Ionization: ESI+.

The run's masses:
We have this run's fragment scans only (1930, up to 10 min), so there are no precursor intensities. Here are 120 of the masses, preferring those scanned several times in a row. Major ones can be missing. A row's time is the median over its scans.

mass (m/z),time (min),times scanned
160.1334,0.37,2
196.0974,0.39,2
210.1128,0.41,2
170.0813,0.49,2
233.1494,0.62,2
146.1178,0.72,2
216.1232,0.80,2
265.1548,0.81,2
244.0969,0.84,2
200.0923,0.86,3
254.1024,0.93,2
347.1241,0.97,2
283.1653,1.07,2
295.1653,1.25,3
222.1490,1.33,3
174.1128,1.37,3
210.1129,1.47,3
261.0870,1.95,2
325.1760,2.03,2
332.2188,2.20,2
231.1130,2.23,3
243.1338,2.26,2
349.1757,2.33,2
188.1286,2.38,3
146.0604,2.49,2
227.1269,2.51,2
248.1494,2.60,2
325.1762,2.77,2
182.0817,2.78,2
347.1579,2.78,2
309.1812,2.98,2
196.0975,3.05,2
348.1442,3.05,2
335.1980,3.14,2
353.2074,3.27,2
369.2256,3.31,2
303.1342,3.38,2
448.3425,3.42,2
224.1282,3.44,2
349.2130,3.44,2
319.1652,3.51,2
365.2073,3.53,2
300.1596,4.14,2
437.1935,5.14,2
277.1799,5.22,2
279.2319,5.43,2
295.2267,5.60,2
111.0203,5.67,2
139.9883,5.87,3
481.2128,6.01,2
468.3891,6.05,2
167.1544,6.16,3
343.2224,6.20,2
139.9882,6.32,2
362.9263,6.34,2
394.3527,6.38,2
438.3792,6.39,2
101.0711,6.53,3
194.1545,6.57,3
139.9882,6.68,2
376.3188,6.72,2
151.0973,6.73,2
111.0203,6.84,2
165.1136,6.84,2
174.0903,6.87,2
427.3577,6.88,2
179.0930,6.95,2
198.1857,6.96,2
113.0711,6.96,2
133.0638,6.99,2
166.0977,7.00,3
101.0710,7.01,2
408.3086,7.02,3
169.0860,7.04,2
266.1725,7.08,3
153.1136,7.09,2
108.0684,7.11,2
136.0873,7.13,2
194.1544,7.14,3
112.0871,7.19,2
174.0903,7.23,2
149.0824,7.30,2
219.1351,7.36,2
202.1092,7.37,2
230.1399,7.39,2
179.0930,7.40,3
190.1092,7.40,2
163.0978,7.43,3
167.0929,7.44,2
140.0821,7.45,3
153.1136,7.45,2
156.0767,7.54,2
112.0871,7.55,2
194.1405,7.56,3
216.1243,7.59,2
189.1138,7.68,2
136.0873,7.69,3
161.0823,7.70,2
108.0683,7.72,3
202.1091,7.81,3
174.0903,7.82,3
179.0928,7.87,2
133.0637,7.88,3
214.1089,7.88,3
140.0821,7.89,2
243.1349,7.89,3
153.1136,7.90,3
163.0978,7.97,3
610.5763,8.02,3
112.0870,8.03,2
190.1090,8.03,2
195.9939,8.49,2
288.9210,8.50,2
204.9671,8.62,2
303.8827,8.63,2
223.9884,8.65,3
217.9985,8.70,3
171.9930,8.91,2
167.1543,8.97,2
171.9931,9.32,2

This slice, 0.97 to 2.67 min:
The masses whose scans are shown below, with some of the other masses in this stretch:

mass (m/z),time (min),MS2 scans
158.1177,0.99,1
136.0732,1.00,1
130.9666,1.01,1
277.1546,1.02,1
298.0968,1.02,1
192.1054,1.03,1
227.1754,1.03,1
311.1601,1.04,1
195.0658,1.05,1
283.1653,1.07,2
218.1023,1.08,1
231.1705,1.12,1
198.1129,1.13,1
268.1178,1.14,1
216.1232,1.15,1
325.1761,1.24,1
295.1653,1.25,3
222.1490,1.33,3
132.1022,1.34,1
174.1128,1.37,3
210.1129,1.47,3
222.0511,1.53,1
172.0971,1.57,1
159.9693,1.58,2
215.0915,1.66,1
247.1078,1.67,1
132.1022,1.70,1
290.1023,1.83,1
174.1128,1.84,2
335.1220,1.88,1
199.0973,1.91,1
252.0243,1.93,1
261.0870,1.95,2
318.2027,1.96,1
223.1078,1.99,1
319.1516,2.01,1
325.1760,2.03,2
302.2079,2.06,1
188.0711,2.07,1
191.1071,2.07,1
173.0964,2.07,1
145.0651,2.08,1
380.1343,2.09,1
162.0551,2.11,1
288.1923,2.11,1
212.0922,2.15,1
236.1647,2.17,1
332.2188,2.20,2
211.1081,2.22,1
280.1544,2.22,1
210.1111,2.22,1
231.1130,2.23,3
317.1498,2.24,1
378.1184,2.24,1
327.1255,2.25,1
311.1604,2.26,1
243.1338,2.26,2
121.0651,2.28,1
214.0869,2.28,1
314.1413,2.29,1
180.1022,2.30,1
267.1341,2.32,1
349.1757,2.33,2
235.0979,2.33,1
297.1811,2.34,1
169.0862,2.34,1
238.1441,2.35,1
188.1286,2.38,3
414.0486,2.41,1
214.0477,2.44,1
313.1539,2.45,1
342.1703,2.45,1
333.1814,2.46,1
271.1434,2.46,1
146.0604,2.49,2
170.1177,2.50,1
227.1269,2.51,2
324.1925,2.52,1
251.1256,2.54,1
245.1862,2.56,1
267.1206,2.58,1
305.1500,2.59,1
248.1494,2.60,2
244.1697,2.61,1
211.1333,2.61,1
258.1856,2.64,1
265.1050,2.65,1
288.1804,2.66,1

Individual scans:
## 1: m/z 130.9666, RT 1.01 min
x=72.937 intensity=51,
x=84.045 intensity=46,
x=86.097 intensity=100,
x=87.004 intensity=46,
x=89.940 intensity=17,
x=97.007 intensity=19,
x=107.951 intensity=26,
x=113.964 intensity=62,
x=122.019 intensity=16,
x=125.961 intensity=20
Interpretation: Probably not a sample metabolite as such: iron adduct ion, FeC2H5NO2+.

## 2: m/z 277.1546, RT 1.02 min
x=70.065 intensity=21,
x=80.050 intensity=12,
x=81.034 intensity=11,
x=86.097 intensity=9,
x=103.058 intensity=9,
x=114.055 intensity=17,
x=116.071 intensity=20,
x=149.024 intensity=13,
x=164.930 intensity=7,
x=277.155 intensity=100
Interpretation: Tentative composition C15H21N2O3+.
Fragment ions:
  m/z 70.065 C4H8N+
  m/z 80.050 C5H6N+
  m/z 81.034 C5H5O+
  m/z 86.097 C5H12N+
  m/z 114.055 C5H8NO2+
  m/z 116.071 C5H10NO2+
  m/z 149.024 C8H5O3+
  m/z 277.155 C15H21N2O3+ (precursor)

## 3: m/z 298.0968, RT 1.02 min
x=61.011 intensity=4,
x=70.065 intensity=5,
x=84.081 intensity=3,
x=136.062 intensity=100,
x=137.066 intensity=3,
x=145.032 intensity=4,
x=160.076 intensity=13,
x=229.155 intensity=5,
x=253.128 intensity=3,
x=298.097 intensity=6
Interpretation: Tentative composition C11H16N5O3S+. A better scan would help confirm this.
Candidates for C11H15N5O3S [M+H]+, with the chance of each:
  5'-methylthioadenosine, CSCC1OC(n2cnc3c(N)ncnc32)C(O)C1O: 0.17
  none of these: 0.83
Fragment ions:
  m/z 61.011 C2H5S+
  m/z 70.065 C4H8N+
  m/z 136.062 C5H6N5+
  m/z 298.097 C11H16N5O3S+ (precursor)

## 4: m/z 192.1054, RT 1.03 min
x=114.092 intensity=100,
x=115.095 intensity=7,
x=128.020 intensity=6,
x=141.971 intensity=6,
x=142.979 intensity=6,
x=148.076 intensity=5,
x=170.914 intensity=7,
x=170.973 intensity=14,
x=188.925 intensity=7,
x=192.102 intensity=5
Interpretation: Tentative composition C8H18NO2S+. This spectrum alone may not be enough to confirm it.
Fragment ions:
  m/z 114.092 C6H12NO+ (loss of C2H6OS)

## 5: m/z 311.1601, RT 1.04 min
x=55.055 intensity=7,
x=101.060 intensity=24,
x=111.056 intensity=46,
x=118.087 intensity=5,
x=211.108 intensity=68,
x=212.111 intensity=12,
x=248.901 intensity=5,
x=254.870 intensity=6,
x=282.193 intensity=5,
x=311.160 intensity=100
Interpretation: Tentative composition C15H23N2O5+. Another ion of the same compound would help confirm this.
Fragment ions:
  m/z 55.055 C4H7+
  m/z 101.060 C5H9O2+
  m/z 111.056 C5H7N2O+
  m/z 118.087 C5H12NO2+
  m/z 211.108 C10H15N2O3+
  m/z 311.160 C15H23N2O5+ (precursor)

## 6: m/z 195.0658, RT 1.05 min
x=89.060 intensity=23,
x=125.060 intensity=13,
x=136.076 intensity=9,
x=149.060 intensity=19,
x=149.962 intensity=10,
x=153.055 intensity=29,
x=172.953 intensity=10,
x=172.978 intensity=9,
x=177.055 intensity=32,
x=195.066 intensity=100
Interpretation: Neutral losses: H2O to 177.055, C2H2O to 153.055, CH2O2 to 149.060. Fragments with one fitting formula: 153.055 C8H9O3+, 125.060 C7H9O2+, 89.060 C4H9O2+. Commonly read as 89.060 (polyethylene glycol unit), though other structures fit.

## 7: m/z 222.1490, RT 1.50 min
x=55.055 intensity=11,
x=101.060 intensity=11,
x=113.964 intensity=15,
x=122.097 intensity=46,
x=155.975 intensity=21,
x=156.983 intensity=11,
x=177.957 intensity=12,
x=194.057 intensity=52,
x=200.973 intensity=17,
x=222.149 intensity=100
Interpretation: Tentative composition C13H20NO2+.

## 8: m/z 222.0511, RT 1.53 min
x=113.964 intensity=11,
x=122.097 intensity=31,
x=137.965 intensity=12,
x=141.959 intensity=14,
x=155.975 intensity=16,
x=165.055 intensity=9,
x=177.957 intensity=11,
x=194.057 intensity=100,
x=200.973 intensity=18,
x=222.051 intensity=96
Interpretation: Neutral losses: CO to 194.057.

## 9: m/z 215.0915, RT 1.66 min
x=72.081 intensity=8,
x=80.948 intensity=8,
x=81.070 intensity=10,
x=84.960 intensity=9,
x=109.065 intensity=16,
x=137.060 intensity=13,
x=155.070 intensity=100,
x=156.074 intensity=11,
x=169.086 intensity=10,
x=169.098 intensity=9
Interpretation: Likely formula C10H14O5 ([M+H]+, ion C10H15O5+).
Fragment ions:
  m/z 81.070 C6H9+
  m/z 109.065 C7H9O+
  m/z 137.060 C8H9O2+ (loss of C2H6O3)
  m/z 155.070 C8H11O3+ (loss of C2H4O2)
  m/z 169.086 C9H13O3+ (loss of CH2O2)

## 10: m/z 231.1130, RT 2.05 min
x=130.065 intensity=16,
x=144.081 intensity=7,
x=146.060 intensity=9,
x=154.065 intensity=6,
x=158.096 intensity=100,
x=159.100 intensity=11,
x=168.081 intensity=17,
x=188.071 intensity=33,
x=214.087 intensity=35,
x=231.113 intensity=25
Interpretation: C13H14N2O2, seen as [M+H]+. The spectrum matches Tetrahydroharman-3-carboxylic acid, CC1NC(C(=O)O)Cc2c1[nH]c1ccccc21 (MSI level 2).
Fragment ions:
  m/z 130.065 C9H8N+ indolylmethyl (quinolinium)
  m/z 144.081 C10H10N+ (loss of C3H5NO2)
  m/z 146.060 C9H8NO+ (loss of C4H7NO)
  m/z 154.065 C11H8N+ (loss of C2H7NO2)
  m/z 158.096 C11H12N+ (loss of C2H3NO2)
  m/z 168.081 C12H10N+ (loss of CH5NO2)
  m/z 188.071 C11H10NO2+ (loss of C2H5N)
  m/z 214.087 C13H12NO2+ (loss of NH3)
  m/z 231.113 C13H15N2O2+ (precursor)

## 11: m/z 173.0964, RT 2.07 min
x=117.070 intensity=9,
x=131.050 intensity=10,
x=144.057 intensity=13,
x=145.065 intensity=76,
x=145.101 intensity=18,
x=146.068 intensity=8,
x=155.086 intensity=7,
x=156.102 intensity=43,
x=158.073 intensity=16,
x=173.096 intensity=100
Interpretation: The ion is C12H13O+. Another ion of the same compound would help confirm this.
Fragment ions:
  m/z 117.070 C9H9+ (loss of C3H4O)
  m/z 131.050 C9H7O+ (loss of C3H6)
  m/z 144.057 C10H8O+•
  m/z 145.065 C10H9O+ (loss of C2H4)
  m/z 145.101 C11H13+ (loss of CO)
  m/z 155.086 C12H11+ (loss of H2O)
  m/z 158.073 C11H10O+•
  m/z 173.096 C12H13O+ (precursor)

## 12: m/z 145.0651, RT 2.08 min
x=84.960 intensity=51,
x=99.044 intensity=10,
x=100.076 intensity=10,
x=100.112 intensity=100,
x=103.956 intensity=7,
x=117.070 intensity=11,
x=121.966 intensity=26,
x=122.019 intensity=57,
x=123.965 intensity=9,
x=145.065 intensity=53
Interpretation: Tentative composition C10H9O+. May be an in-source fragment. Much of the strong signal is not assigned to this ion.

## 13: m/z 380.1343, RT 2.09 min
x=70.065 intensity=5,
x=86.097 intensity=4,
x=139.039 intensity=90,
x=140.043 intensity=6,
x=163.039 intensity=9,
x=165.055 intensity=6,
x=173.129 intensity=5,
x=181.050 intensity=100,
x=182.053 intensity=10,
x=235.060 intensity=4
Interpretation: Likely formula C18H18O8 ([M+NH4]+, ion C18H22NO8+).
Fragment ions:
  m/z 139.039 C7H7O3+
  m/z 163.039 C9H7O3+
  m/z 165.055 C9H9O3+
  m/z 181.050 C9H9O4+
  m/z 235.060 C12H11O5+

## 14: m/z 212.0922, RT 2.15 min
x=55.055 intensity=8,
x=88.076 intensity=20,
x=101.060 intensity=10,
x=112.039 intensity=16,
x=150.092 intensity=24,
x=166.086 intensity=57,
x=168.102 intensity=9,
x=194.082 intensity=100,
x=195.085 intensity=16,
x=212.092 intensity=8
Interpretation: Likely formula C10H13NO4 ([M+H]+, ion C10H14NO4+).
Fragment ions:
  m/z 55.055 C4H7+
  m/z 88.076 C4H10NO+
  m/z 101.060 C5H9O2+
  m/z 112.039 C5H6NO2+
  m/z 150.092 C9H12NO+ (loss of CH2O3)
  m/z 166.086 C9H12NO2+ (loss of CH2O2)
  m/z 168.102 C9H14NO2+ (loss of CO2)
  m/z 194.082 C10H12NO3+ (loss of H2O)
  m/z 212.092 C10H14NO4+ (precursor)

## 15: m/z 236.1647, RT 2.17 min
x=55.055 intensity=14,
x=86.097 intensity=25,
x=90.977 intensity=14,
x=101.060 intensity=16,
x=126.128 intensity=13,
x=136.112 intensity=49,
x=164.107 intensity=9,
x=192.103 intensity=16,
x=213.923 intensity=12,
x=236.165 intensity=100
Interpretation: The ion is C14H22NO2+.
Fragment ions:
  m/z 55.055 C4H7+
  m/z 86.097 C5H12N+
  m/z 101.060 C5H9O2+
  m/z 126.128 C8H16N+
  m/z 136.112 C9H14N+
  m/z 164.107 C10H14NO+ (loss of C4H8O)
  m/z 192.103 C11H14NO2+ (loss of C3H8)
  m/z 236.165 C14H22NO2+ (precursor)

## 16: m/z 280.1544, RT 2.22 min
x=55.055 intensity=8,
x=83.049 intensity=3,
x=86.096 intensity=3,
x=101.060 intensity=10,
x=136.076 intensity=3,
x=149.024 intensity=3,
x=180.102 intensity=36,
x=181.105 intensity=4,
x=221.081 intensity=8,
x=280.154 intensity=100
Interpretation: Tentative composition C15H22NO4+.
Fragment ions:
  m/z 55.055 C4H7+
  m/z 83.049 C5H7O+
  m/z 86.096 C5H12N+
  m/z 101.060 C5H9O2+
  m/z 136.076 C8H10NO+
  m/z 149.024 C8H5O3+
  m/z 180.102 C10H14NO2+
  m/z 221.081 C12H13O4+ (loss of C3H9N)
  m/z 280.154 C15H22NO4+ (precursor)

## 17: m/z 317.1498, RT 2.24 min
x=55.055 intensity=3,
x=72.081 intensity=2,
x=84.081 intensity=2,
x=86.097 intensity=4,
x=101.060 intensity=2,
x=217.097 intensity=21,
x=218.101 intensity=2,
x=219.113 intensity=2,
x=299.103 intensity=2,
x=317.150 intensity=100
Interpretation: Likely formula C17H20N2O4 ([M+H]+, ion C17H21N2O4+).
Fragment ions:
  m/z 55.055 C4H7+
  m/z 72.081 C4H10N+
  m/z 84.081 C5H10N+
  m/z 86.097 C5H12N+
  m/z 101.060 C5H9O2+
  m/z 217.097 C12H13N2O2+
  m/z 219.113 C12H15N2O2+ (loss of C5H6O2)
  m/z 317.150 C17H21N2O4+ (precursor)

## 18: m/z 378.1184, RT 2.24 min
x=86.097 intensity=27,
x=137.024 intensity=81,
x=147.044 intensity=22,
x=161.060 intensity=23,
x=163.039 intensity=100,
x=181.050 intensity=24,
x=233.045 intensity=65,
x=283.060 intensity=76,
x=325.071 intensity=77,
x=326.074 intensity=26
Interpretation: The ion is C18H20NO8+.
Fragment ions:
  m/z 137.024 C7H5O3+
  m/z 147.044 C9H7O2+
  m/z 161.060 C10H9O2+
  m/z 163.039 C9H7O3+
  m/z 181.050 C9H9O4+
  m/z 233.045 C12H9O5+
  m/z 283.060 C16H11O5+
  m/z 325.071 C18H13O6+ (loss of 2 H2O + NH3)

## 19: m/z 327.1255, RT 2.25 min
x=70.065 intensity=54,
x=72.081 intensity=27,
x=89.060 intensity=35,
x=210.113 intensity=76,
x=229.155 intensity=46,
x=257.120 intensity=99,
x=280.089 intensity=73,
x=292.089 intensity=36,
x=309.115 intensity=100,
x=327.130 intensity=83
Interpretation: Neutral losses: H2O to 309.115, H2O + NH3 to 292.089. Fragments with one fitting formula: 89.060 C4H9O2+, 72.081 C4H10N+, 70.065 C4H8N+. Commonly read as 89.060 (polyethylene glycol unit), 70.065 (proline immonium), though other structures fit.

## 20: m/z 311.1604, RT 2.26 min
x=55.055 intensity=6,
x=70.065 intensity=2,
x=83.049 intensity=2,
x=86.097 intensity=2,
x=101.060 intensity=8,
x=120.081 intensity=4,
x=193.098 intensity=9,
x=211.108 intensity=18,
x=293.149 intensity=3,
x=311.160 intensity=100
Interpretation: Tentative composition C15H23N2O5+.
Candidates for C15H22N2O5 [M+H]+, with the chance of each:
  5-[[3-(4-carboxybutoxy)-2-pyridinyl]amino]pentanoic acid, O=C(O)CCCCNc1ncccc1OCCCCC(=O)O: 0.31
  O=C(O)CCCCN(CCCCC(=O)O)c1ncccc1O (in silico): 0.03
  none of these: 0.66
Fragment ions:
  m/z 55.055 C4H7+
  m/z 70.065 C4H8N+
  m/z 83.049 C5H7O+
  m/z 86.097 C5H12N+
  m/z 101.060 C5H9O2+
  m/z 120.081 C8H10N+
  m/z 193.098 C10H13N2O2+
  m/z 211.108 C10H15N2O3+
  m/z 293.149 C15H21N2O4+ (loss of H2O)
  m/z 311.160 C15H23N2O5+ (precursor)

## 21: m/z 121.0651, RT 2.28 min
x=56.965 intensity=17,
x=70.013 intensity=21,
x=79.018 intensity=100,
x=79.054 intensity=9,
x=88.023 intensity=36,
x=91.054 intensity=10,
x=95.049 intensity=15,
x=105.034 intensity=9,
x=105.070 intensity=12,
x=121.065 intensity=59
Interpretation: The ion is C8H9O+.
Fragment ions:
  m/z 79.018 C5H3O+ (loss of C3H6)
  m/z 79.054 C6H7+ (loss of C2H2O)
  m/z 91.054 C7H7+ (loss of CH2O)
  m/z 95.049 C6H7O+ (loss of C2H2)
  m/z 105.034 C7H5O+ (loss of CH4)
  m/z 121.065 C8H9O+ (precursor)

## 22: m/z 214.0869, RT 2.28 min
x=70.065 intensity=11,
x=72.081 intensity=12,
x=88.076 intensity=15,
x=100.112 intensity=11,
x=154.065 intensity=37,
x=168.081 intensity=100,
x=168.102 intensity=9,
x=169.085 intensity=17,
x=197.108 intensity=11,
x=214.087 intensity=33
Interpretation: This mass peaks at the same time as that of scan 10, and together they fit one molecule, C13H14N2O2, as [M+H]+ there and [M+H-NH3]+ here. That would make the ion C13H12NO2+.
Fragment ions:
  m/z 154.065 C11H8N+ (loss of C2H4O2)
  m/z 168.081 C12H10N+ (loss of CH2O2)
  m/z 214.087 C13H12NO2+ (precursor)

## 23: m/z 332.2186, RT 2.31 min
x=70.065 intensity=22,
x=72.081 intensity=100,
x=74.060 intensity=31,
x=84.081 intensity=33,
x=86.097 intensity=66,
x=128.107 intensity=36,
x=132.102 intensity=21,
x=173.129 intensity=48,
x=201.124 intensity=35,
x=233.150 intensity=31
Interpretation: Likely formula C15H29N3O5 ([M+H]+, ion C15H30N3O5+).
Candidates for C15H29N3O5 [M+H]+, with the chance of each:
  Val-Thr-Leu, CC(C)CC(NC(=O)C(NC(=O)C(N)C(C)C)C(C)O)C(=O)O: 0.12
  Val-Thr-Ile, CCC(C)C(NC(=O)C(NC(=O)C(N)C(C)C)C(C)O)C(=O)O: 0.05
  none of these: 0.83
Fragment ions:
  m/z 70.065 C4H8N+
  m/z 72.081 C4H10N+
  m/z 74.060 C3H8NO+
  m/z 84.081 C5H10N+
  m/z 86.097 C5H12N+
  m/z 128.107 C7H14NO+
  m/z 132.102 C6H14NO2+
  m/z 173.129 C8H17N2O2+
  m/z 201.124 C9H17N2O3+
  m/z 233.150 C10H21N2O4+ (loss of C5H9NO)

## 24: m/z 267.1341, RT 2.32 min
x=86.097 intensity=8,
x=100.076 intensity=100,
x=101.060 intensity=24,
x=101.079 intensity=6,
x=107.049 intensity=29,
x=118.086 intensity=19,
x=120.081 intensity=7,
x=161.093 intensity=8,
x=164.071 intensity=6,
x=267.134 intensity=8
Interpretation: Likely formula C13H18N2O4 ([M+H]+, ion C13H19N2O4+).
Fragment ions:
  m/z 86.097 C5H12N+
  m/z 100.076 C5H10NO+
  m/z 101.060 C5H9O2+
  m/z 107.049 C7H7O+
  m/z 118.086 C5H12NO2+
  m/z 120.081 C8H10N+
  m/z 161.093 C6H13N2O3+
  m/z 164.071 C9H10NO2+
  m/z 267.134 C13H19N2O4+ (precursor)

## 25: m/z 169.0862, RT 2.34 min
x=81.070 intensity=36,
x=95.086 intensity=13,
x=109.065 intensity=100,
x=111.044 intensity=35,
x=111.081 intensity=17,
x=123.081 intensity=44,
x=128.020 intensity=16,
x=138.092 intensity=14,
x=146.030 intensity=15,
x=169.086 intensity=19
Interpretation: The ion is C9H13O3+.
Fragment ions:
  m/z 81.070 C6H9+ (loss of C3H4O3)
  m/z 95.086 C7H11+ (loss of C2H2O3)
  m/z 109.065 C7H9O+ (loss of C2H4O2)
  m/z 111.044 C6H7O2+ (loss of C3H6O)
  m/z 111.081 C7H11O+ (loss of C2H2O2)
  m/z 123.081 C8H11O+ (loss of CH2O2)
  m/z 169.086 C9H13O3+ (precursor)

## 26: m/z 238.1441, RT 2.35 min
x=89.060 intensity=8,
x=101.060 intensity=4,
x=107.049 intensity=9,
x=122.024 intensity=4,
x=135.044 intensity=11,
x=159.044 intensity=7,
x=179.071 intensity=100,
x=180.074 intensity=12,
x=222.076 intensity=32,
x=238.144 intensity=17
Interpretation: Likely formula C13H20NO3 ([M]+, ion C13H20NO3+). Class: Benzene and substituted derivatives.
Candidates for C13H20NO3 [M]+, with the chance of each:
  2-(4-methoxybenzoyl)oxyethyl-trimethylazanium, COc1ccc(C(=O)OCC[N+](C)(C)C)cc1: 0.31
  2-(2-methoxybenzoyl)oxyethyl-trimethylazanium, COc1ccccc1C(=O)OCC[N+](C)(C)C: 0.04
  COc1cccc(C(=O)OCC[N+](C)(C)C)c1 (in silico): 0.03
  none of these: 0.62
Fragment ions:
  m/z 101.060 C5H9O2+
  m/z 107.049 C7H7O+
  m/z 122.024 C6H4NO2+
  m/z 135.044 C8H7O2+
  m/z 179.071 C10H11O3+ (loss of C3H9N)
  m/z 238.144 C13H20NO3+ (precursor)

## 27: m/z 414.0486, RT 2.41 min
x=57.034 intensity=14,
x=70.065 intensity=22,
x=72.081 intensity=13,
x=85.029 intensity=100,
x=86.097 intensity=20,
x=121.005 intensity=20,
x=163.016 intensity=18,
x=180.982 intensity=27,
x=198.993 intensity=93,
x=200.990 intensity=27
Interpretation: The ion is C12H23Cl3NO8+.
Fragment ions:
  m/z 57.034 C3H5O+
  m/z 85.029 C4H5O2+
  m/z 121.005 C4H6ClO2+
  m/z 163.016 C6H8ClO3+
  m/z 180.982 C6H7Cl2O2+
  m/z 198.993 C6H9Cl2O3+

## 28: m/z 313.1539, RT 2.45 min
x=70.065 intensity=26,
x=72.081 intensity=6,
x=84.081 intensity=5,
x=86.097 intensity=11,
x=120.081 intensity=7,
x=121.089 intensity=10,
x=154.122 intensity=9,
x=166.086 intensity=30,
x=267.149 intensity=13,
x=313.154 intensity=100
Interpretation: Likely formula C18H20N2O3 ([M+H]+, ion C18H21N2O3+).
Candidates for C18H20N2O3 [M+H]+, with the chance of each:
  Phe-Phe, NC(Cc1ccccc1)C(=O)NC(Cc1ccccc1)C(=O)O: 0.14
  none of these: 0.86
Fragment ions:
  m/z 70.065 C4H8N+
  m/z 72.081 C4H10N+
  m/z 84.081 C5H10N+
  m/z 86.097 C5H12N+
  m/z 120.081 C8H10N+
  m/z 121.089 C8H11N+•
  m/z 154.122 C9H16NO+
  m/z 166.086 C9H12NO2+
  m/z 267.149 C17H19N2O+ (loss of CH2O2)
  m/z 313.154 C18H21N2O3+ (precursor)

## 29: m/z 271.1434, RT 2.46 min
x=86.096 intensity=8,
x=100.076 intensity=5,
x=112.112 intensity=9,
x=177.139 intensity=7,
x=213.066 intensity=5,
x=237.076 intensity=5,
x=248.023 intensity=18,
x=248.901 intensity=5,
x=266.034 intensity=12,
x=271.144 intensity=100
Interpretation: Fragments with one fitting formula: 112.112 C7H14N+, 100.076 C5H10NO+, 86.096 C5H12N+. Commonly read as 86.096 (leucine or isoleucine immonium), though other structures fit.

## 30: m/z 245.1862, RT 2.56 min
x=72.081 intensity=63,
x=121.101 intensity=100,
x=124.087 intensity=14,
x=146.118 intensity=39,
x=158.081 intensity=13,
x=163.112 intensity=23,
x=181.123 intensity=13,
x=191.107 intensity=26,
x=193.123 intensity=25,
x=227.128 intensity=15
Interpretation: Likely formula C12H24N2O3 ([M+H]+, ion C12H25N2O3+). A better scan would help confirm this.
Fragment ions:
  m/z 72.081 C4H10N+
  m/z 121.101 C9H13+
  m/z 146.118 C7H16NO2+ (loss of C5H9NO)
  m/z 158.081 C7H12NO3+ (loss of C5H13N)
  m/z 163.112 C11H15O+
  m/z 181.123 C11H17O2+

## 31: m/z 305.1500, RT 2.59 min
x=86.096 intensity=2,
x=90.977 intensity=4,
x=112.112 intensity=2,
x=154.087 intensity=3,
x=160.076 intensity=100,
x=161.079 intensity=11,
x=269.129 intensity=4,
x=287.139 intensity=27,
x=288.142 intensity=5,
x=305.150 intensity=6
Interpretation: Likely formula C16H20N2O4 ([M+H]+, ion C16H21N2O4+).
Candidates for C16H20N2O4 [M+H]+, with the chance of each:
  O=C(O)CCCCC(=O)NCCc1c[nH]c2ccc(O)cc12 (in silico): 0.20
  none of these: 0.80
Fragment ions:
  m/z 160.076 C10H10NO+
  m/z 287.139 C16H19N2O3+ (loss of H2O)
  m/z 305.150 C16H21N2O4+ (precursor)

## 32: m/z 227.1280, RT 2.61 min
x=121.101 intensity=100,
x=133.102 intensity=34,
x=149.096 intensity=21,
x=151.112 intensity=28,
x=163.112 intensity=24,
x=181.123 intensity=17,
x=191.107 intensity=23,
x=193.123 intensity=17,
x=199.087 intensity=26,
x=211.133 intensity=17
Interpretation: The ion is C12H19O4+.
Fragment ions:
  m/z 121.101 C9H13+
  m/z 133.102 C10H13+ (loss of C2H6O4)
  m/z 149.096 C10H13O+ (loss of C2H6O3)
  m/z 151.112 C10H15O+ (loss of C2H4O3)
  m/z 163.112 C11H15O+ (loss of CH2O2 + H2O)
  m/z 181.123 C11H17O2+ (loss of CH2O2)
  m/z 191.107 C12H15O2+ (loss of 2 H2O)

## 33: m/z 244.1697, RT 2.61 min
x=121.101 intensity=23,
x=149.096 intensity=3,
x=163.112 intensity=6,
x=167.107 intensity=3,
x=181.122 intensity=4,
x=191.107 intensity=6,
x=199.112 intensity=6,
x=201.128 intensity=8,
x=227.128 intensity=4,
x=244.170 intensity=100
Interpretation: Likely formula C16H21NO ([M+H]+, ion C16H22NO+).
Candidates for C16H21NO [M+H]+, with the chance of each:
  3-Hydroxymorphinan, Oc1ccc2c(c1)C13CCCCC1C(C2)NCC3: 0.14
  O=C1CC=CC2=C1CC1NCCC23CCCCC13: 0.07
  Oc1ccc2c(c1)C13CCCCC1(CCN3)CC2: 0.04
  Oc1ccc2c(c1)C13CCCCC1C(CCN3)C2: 0.03
  none of these: 0.72
Fragment ions:
  m/z 121.101 C9H13+
  m/z 149.096 C10H13O+ (loss of C6H9N)
  m/z 163.112 C11H15O+ (loss of C5H7N)
  m/z 199.112 C14H15O+ (loss of C2H7N)
  m/z 201.128 C14H17O+ (loss of C2H5N)
  m/z 244.170 C16H22NO+ (precursor)

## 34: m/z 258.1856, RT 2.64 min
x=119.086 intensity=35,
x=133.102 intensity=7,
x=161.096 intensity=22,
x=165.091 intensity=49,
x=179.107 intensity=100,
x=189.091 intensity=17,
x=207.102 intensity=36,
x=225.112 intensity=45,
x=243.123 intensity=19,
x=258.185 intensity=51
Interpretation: Fragments with one fitting formula: 133.102 C10H13+, 119.086 C9H11+.

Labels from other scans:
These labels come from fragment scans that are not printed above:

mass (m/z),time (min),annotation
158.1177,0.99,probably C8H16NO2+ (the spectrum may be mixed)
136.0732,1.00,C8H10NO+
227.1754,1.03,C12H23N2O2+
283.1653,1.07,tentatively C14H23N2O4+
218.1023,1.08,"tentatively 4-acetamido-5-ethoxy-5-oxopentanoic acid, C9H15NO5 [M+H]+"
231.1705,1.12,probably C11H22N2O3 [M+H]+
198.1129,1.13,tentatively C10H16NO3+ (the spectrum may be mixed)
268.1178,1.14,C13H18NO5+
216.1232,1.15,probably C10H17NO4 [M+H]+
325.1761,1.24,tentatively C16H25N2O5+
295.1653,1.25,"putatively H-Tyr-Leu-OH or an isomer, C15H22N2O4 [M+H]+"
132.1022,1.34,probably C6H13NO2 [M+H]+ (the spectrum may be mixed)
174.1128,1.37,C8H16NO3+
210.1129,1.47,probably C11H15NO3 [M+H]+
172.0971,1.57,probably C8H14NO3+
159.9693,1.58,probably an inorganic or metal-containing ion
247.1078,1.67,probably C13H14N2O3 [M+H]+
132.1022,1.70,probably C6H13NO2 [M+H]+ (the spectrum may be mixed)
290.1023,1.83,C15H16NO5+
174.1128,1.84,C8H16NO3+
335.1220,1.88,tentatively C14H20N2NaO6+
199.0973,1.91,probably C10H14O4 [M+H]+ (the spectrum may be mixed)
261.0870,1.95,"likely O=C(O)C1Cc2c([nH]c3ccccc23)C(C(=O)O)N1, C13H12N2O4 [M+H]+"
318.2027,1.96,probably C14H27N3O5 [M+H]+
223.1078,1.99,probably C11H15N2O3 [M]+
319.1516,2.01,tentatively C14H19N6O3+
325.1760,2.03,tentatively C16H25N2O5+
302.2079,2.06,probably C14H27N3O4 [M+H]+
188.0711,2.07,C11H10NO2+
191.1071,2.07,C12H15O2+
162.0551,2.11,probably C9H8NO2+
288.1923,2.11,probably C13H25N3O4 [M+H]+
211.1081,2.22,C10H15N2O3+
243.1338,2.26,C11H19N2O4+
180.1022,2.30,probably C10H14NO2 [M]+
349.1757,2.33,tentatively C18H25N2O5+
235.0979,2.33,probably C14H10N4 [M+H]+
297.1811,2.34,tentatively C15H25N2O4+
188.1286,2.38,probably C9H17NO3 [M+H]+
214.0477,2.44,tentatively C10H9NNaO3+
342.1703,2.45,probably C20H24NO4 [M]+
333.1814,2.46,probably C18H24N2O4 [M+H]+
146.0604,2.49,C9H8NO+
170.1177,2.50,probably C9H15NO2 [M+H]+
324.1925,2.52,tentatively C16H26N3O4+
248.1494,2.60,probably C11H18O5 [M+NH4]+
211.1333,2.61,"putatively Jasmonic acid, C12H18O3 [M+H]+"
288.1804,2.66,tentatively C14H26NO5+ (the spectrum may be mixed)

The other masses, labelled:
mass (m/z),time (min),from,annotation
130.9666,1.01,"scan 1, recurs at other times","probably an iron adduct ion (perhaps background, or a peak's tail)"
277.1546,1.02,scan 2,tentatively C15H21N2O3+
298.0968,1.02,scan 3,tentatively C11H16N5O3S+
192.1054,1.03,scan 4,tentatively C8H18NO2S+
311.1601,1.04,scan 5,tentatively C15H23N2O5+
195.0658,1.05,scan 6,unassigned
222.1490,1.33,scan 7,tentatively C13H20NO2+
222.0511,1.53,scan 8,unassigned
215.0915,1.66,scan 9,probably C10H14O5 [M+H]+
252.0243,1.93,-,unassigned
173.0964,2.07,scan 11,probably C12H13O+
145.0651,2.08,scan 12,tentatively C10H9O+ (the spectrum may be mixed)
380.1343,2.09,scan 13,probably C18H18O8 [M+NH4]+
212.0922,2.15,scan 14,probably C10H13NO4 [M+H]+
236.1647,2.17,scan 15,C14H22NO2+
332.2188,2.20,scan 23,probably C15H29N3O5 [M+H]+
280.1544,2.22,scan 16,tentatively C15H22NO4+
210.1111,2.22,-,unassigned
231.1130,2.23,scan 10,"putatively Tetrahydroharman-3-carboxylic acid, C13H14N2O2 [M+H]+"
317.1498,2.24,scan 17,probably C17H20N2O4 [M+H]+
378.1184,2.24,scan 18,C18H20NO8+
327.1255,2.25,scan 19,unassigned
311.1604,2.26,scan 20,tentatively C15H23N2O5+
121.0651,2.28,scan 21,C8H9O+
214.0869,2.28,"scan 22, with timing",probably [M+H-NH3]+ of the molecule that gives 231.1130 (putatively Tetrahydroharman-3-carboxylic acid)
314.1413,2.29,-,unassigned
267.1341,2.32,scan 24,probably C13H18N2O4 [M+H]+
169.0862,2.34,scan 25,C9H13O3+
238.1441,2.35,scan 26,probably C13H20NO3 [M]+
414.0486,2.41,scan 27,C12H23Cl3NO8+
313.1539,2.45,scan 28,probably C18H20N2O3 [M+H]+
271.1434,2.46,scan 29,unassigned
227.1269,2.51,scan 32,C12H19O4+
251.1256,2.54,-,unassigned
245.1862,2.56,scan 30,probably C12H24N2O3 [M+H]+
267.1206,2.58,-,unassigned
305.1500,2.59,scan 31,probably C16H20N2O4 [M+H]+
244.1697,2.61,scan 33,probably C16H21NO [M+H]+
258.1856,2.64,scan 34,unassigned
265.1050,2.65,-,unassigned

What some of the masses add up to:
- At 2.23 min, 2 masses probably come from one molecule, putatively Tetrahydroharman-3-carboxylic acid (C13H14N2O2): 231.1130 [M+H]+ and 214.0869 [M+H-NH3]+.